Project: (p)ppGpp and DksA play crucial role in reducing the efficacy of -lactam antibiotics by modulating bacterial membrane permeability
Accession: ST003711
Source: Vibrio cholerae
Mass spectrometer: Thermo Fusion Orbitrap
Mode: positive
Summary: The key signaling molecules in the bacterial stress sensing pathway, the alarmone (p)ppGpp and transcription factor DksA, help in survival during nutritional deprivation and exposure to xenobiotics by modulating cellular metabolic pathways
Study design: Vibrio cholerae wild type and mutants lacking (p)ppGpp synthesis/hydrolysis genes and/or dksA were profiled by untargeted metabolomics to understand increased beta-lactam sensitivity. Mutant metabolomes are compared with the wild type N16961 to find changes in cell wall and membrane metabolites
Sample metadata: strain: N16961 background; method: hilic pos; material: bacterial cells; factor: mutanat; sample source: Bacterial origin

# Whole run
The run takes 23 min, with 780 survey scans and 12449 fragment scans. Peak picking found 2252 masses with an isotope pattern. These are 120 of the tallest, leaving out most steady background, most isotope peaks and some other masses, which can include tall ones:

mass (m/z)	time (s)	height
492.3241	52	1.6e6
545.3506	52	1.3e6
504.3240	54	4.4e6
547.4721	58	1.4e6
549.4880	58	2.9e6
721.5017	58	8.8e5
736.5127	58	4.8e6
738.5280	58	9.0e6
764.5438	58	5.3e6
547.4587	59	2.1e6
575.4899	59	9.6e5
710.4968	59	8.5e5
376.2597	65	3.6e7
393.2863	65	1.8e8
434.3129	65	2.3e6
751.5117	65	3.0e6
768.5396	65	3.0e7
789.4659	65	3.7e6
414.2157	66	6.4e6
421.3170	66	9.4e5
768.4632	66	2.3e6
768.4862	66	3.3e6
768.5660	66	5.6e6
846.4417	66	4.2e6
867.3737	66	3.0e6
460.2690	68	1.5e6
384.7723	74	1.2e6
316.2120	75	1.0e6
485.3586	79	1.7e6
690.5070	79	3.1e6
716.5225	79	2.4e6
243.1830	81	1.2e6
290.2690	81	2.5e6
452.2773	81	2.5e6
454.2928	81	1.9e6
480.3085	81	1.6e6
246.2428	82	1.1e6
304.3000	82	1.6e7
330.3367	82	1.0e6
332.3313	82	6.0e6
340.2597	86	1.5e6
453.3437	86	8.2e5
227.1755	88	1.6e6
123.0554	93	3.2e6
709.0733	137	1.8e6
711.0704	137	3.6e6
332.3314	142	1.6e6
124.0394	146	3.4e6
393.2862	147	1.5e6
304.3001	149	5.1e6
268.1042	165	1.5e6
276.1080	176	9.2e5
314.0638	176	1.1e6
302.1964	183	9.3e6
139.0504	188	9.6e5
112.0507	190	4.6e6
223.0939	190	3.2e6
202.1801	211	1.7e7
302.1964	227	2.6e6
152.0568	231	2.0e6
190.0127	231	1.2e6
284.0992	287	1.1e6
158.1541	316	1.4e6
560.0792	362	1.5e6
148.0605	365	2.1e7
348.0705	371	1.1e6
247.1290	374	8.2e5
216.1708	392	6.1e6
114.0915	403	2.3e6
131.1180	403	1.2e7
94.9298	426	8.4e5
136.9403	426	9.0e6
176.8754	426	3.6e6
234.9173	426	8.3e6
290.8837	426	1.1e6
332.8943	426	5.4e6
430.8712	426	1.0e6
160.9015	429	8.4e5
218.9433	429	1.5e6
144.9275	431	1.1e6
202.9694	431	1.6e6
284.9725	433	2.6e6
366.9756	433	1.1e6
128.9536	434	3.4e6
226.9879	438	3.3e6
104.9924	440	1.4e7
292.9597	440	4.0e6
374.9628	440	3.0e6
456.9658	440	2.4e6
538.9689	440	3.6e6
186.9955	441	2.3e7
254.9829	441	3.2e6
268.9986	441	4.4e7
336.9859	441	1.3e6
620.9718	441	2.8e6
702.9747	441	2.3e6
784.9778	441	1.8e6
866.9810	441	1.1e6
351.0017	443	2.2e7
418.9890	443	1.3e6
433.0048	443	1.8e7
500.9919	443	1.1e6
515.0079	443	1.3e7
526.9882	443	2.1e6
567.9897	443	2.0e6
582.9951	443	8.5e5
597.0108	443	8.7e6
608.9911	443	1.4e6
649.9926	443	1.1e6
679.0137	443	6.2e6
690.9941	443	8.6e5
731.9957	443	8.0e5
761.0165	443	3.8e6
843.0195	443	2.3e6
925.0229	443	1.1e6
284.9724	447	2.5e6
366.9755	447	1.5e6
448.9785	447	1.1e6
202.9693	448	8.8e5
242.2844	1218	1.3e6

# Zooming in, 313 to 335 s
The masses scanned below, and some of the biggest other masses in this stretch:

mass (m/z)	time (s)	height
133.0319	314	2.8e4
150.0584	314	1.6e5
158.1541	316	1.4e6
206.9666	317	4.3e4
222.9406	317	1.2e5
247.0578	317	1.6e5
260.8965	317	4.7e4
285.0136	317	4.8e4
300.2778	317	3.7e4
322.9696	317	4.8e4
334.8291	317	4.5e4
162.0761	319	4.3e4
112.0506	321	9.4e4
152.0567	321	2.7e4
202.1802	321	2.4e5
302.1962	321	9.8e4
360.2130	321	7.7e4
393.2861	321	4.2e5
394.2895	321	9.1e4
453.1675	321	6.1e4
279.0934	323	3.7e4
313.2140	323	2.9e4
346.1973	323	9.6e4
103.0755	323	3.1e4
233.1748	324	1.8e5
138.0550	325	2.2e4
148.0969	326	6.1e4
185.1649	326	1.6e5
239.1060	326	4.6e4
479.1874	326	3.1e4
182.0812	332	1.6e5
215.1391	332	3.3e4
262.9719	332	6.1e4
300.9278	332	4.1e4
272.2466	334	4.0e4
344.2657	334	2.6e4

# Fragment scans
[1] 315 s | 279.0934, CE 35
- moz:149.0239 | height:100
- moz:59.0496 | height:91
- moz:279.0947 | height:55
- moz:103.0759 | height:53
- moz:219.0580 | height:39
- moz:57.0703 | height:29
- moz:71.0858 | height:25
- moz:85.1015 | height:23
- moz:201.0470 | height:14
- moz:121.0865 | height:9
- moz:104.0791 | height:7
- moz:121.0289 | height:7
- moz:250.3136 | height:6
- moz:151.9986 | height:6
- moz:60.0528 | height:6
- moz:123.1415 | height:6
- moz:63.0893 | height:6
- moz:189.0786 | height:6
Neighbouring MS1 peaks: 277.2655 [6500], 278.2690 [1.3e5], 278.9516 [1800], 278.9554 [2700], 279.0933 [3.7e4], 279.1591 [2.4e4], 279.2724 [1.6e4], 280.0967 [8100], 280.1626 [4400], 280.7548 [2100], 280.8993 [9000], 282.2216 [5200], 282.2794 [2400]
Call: Ion formula probably C18H16OP+. The spectrum may be mixed.

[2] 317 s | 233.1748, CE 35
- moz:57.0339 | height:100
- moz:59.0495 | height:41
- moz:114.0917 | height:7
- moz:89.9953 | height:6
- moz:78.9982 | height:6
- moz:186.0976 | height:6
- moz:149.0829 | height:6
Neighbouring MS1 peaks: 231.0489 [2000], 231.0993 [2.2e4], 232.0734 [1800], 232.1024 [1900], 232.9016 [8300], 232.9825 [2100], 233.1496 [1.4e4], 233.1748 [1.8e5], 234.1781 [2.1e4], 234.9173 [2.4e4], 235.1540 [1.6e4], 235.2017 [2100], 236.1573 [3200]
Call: Ion formula probably C12H25O4+.
Peaks:
- 57.0339 = C3H5O+
- 59.0495 = C3H7O+
Candidates, with the chance of each:
- 3-[3-(3-prop-2-enoxypropoxy)propoxy]propan-1-ol, C=CCOCCCOCCCOCCCO as [M+H]+: 0.11
- Tetrapropylene glycol, CC(O)COC(C)COC(C)COC(C)CO as [M+H-H2O]+: 0.05
- not listed: 0.84

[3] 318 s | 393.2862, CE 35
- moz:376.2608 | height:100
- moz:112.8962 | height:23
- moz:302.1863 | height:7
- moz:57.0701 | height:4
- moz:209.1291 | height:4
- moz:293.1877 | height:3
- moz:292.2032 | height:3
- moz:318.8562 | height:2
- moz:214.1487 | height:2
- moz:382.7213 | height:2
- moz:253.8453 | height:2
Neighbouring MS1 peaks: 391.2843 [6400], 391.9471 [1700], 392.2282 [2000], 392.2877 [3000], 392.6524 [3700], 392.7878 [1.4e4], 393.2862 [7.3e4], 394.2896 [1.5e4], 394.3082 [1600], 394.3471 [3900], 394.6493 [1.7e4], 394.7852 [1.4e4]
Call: [M+NH4]+ of C21H33N3O3; a weak lead is CC(C)(C)C(=O)Nc1cc(NC(=O)C(C)(C)C)cc(NC(=O)C(C)(C)C)c1 or something close to it. Class: Benzene and substituted derivatives.
Peaks:
- 57.0701 = C4H9+
- 376.2608 = C21H34N3O3+
Candidates for C21H33N3O3 [M+NH4]+, with the chance of each:
- CC(C)(C)C(=O)Nc1cc(NC(=O)C(C)(C)C)cc(NC(=O)C(C)(C)C)c1: 0.36
- not listed: 0.64

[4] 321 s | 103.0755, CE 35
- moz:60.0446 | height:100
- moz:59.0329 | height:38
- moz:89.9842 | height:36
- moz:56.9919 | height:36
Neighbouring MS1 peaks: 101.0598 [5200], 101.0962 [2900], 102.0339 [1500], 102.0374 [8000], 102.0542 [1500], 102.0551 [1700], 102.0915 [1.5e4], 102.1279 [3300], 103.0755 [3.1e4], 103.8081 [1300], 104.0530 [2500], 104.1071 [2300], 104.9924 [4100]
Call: Ion formula C5H11O2+; adduct and structure open. Possibly formed in the source. Some main peaks are unassigned, so the spectrum may be mixed.

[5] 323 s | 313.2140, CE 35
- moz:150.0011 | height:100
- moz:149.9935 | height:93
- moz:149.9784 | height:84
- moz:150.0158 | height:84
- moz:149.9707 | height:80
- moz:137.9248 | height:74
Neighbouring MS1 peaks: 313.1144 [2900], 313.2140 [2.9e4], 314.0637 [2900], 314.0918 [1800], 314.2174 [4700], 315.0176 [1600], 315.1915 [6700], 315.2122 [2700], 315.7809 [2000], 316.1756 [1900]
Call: Ion formula C16H34KO3+; adduct and structure open. This ion alone may not settle the call. Some main peaks are unassigned, so the spectrum may be mixed.

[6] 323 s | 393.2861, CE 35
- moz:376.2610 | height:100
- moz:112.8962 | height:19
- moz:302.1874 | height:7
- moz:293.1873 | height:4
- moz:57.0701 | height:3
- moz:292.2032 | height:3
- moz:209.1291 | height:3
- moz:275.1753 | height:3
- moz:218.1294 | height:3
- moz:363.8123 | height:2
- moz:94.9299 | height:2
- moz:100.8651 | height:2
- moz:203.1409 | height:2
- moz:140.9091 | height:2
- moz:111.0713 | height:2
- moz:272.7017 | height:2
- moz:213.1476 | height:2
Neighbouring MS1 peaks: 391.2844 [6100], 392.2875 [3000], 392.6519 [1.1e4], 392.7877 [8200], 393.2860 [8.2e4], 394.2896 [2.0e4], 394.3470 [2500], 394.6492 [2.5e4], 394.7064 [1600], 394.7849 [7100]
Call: [M+NH4]+ of C21H33N3O3; a weak lead is CC(C)(C)C(=O)Nc1cc(NC(=O)C(C)(C)C)cc(NC(=O)C(C)(C)C)c1 or something close to it. Class: Benzene and substituted derivatives.
Peaks:
- 293.1873 = C16H25N2O3+
- 376.2610 = C21H34N3O3+
Candidates for C21H33N3O3 [M+NH4]+, with the chance of each:
- CC(C)(C)C(=O)Nc1cc(NC(=O)C(C)(C)C)cc(NC(=O)C(C)(C)C)c1: 0.36
- not listed: 0.64

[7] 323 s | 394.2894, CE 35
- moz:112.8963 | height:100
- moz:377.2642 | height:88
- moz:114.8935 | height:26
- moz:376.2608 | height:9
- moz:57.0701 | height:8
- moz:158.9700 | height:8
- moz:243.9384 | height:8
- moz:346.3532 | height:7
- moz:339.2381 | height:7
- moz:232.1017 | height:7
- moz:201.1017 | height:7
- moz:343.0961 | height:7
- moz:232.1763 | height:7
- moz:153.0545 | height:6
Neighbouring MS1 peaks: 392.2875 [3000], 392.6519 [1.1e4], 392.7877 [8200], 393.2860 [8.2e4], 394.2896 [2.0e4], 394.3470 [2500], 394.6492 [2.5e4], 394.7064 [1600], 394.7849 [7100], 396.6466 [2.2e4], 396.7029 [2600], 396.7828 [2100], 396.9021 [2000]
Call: Ion formula probably C21H37N4O3+. What was isolated is the M+1 isotope of that ion. The spectrum may be mixed.

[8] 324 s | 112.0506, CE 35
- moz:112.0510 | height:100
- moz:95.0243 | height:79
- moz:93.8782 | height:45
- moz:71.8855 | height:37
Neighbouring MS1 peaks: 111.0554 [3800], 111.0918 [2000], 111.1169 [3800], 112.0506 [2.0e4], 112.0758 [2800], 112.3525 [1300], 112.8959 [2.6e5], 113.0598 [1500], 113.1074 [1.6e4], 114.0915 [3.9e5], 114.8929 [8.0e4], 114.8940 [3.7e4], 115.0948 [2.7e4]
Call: Ion C4H6N3O+, likely [M+H]+ of C4H5N3O; structure open.

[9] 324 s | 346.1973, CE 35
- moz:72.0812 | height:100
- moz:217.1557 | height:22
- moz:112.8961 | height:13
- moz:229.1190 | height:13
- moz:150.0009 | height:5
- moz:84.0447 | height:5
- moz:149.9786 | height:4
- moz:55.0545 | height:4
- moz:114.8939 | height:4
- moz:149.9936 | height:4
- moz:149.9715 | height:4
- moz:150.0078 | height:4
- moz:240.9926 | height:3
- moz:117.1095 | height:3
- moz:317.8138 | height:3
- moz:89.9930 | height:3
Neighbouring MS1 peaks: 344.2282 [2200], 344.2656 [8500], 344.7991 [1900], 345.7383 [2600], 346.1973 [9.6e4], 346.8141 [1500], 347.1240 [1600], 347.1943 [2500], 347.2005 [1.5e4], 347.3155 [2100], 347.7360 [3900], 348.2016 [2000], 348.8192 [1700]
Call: Ion C15H28N3O6+, likely [M+H]+ of C15H27N3O6; structure open. Class: Carboxylic acids and derivatives.
Peaks:
- 55.0545 = C4H7+
- 72.0812 = C4H10N+
- 84.0447 = C4H6NO+
- 217.1557 = C10H21N2O3+
- 229.1190 = C10H17N2O4+

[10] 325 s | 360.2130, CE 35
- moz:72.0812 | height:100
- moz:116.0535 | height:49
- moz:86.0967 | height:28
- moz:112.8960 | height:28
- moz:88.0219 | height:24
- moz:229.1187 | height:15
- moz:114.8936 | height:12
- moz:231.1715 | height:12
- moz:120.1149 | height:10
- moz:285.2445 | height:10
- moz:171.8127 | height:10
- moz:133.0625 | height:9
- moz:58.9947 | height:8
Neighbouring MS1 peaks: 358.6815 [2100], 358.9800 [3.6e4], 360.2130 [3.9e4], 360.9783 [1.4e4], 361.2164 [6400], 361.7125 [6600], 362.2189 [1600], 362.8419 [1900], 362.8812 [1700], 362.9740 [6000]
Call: Ion C16H30N3O6+, likely [M+H]+ of C16H29N3O6; structure open.
Peaks:
- 72.0812 = C4H10N+
- 86.0967 = C5H12N+
- 229.1187 = C10H17N2O4+
- 231.1715 = C11H23N2O3+

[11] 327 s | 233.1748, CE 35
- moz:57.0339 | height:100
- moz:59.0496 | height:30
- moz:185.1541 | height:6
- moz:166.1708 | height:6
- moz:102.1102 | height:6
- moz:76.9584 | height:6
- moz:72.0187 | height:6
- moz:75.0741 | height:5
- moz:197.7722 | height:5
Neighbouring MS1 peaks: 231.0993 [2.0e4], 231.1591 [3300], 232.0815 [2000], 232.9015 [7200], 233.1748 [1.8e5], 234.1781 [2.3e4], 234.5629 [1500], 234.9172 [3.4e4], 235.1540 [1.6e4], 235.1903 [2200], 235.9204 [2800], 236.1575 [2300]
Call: Ion formula probably C12H25O4+.
Peaks:
- 57.0339 = C3H5O+
- 59.0496 = C3H7O+
- 185.1541 = C11H21O2+

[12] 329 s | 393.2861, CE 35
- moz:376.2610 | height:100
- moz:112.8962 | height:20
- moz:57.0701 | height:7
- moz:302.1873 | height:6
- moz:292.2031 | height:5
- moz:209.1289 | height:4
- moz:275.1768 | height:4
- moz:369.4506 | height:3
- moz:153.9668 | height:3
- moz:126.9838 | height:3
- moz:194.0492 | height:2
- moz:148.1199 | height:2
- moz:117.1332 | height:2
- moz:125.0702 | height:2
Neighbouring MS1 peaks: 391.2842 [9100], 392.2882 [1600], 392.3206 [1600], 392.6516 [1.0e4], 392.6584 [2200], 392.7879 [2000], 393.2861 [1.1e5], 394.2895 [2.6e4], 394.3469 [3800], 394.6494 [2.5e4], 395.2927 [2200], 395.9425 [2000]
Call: [M+NH4]+ of C21H33N3O3; a weak lead is CC(C)(C)C(=O)Nc1cc(NC(=O)C(C)(C)C)cc(NC(=O)C(C)(C)C)c1 or something close to it. Class: Benzene and substituted derivatives.
Peaks:
- 57.0701 = C4H9+
- 209.1289 = C11H17N2O2+
- 292.2031 = C16H26N3O2+
- 376.2610 = C21H34N3O3+
Candidates for C21H33N3O3 [M+NH4]+, with the chance of each:
- CC(C)(C)C(=O)Nc1cc(NC(=O)C(C)(C)C)cc(NC(=O)C(C)(C)C)c1: 0.36
- not listed: 0.64

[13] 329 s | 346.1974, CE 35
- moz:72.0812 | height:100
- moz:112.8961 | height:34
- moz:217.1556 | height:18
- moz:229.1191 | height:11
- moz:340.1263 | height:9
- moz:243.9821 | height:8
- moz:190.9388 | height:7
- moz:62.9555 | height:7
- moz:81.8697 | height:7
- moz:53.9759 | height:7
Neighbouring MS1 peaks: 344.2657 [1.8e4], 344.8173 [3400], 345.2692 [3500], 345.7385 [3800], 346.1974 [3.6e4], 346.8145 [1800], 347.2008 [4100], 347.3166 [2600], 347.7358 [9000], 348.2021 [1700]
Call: Losses from the precursor: C5H7NO3 to 217.1556.

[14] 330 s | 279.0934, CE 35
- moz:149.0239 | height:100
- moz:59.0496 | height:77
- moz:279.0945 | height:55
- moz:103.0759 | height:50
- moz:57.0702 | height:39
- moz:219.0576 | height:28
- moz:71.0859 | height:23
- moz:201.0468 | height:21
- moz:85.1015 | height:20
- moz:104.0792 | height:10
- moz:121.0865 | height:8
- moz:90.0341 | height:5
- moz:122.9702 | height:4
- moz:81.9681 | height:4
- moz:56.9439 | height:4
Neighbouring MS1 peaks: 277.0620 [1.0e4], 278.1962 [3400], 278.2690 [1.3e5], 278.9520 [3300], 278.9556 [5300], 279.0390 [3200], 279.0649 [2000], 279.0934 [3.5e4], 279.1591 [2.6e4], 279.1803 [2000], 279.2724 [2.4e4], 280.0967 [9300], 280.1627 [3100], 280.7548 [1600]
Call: Ion formula probably C18H16OP+. The spectrum may be mixed.

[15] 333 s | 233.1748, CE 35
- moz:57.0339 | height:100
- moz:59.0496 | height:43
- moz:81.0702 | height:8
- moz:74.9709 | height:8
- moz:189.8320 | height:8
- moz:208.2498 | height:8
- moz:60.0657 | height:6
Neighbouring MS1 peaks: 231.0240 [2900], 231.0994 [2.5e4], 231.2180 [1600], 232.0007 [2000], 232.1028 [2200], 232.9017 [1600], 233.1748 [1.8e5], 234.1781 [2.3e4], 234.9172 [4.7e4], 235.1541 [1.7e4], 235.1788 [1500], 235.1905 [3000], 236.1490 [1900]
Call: Ion formula C12H25O4+; adduct and structure open.
Peaks:
- 57.0339 = C3H5O+
- 59.0496 = C3H7O+
- 81.0702 = C6H9+
Candidates, with the chance of each:
- C=CCOCC(C)OCC(C)OCC(C)O as [M+H]+: 0.05
- Tetrapropylene glycol, CC(O)COC(C)COC(C)COC(C)CO as [M+H-H2O]+: 0.05
- not listed: 0.90

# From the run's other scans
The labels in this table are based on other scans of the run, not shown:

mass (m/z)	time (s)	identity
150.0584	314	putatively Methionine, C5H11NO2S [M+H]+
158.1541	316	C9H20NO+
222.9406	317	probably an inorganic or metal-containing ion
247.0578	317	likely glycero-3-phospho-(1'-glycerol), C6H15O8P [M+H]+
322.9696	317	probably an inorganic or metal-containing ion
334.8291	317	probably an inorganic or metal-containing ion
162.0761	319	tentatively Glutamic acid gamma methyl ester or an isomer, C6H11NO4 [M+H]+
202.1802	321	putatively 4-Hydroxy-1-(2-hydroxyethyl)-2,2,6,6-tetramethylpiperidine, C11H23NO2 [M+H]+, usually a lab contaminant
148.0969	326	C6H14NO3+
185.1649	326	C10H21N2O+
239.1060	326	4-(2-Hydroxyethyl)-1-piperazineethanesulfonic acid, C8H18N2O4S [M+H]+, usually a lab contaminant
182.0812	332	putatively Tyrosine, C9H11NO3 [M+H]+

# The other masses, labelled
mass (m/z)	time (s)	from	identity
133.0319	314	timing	probably [M+H-NH3]+ of the molecule that gives 150.0584 (putatively Methionine)
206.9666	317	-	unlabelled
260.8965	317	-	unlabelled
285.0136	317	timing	probably [M+K]+ of the molecule that gives 247.0578 (likely glycero-3-phospho-(1'-glycerol))
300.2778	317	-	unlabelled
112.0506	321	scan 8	probably C4H5N3O [M+H]+
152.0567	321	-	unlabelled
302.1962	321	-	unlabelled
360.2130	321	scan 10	probably C16H29N3O6 [M+H]+
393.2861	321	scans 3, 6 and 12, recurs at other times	tentatively CC(C)(C)C(=O)Nc1cc(NC(=O)C(C)(C)C)cc(NC(=O)C(C)(C)C)c1 or an isomer, C21H33N3O3 [M+NH4]+, usually a lab contaminant (perhaps background, or a peak's tail)
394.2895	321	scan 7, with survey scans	probably an isotope peak of 393.2861
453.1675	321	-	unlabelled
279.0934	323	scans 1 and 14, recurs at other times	tentatively C18H16OP+ (the spectrum may be mixed) (perhaps background, or a peak's tail)
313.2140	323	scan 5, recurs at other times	probably C16H34KO3+ (the spectrum may be mixed) (perhaps background, or a peak's tail)
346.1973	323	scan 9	probably C15H27N3O6 [M+H]+
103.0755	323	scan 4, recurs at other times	probably C5H11O2+ (the spectrum may be mixed) (perhaps background, or a peak's tail)
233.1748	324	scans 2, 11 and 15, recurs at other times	tentatively C12H25O4+ (perhaps background, or a peak's tail)
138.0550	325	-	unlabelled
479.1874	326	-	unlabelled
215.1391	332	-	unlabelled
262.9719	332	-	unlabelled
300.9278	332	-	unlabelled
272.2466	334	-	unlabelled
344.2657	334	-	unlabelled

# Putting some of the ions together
- At 314 s, 2 masses probably come from one molecule, putatively Methionine (C5H11NO2S): 150.0584 [M+H]+ and 133.0319 [M+H-NH3]+.
- At 317 s, 2 masses probably come from one molecule, likely glycero-3-phospho-(1'-glycerol) (C6H15O8P): 247.0578 [M+H]+ and 285.0136 [M+K]+.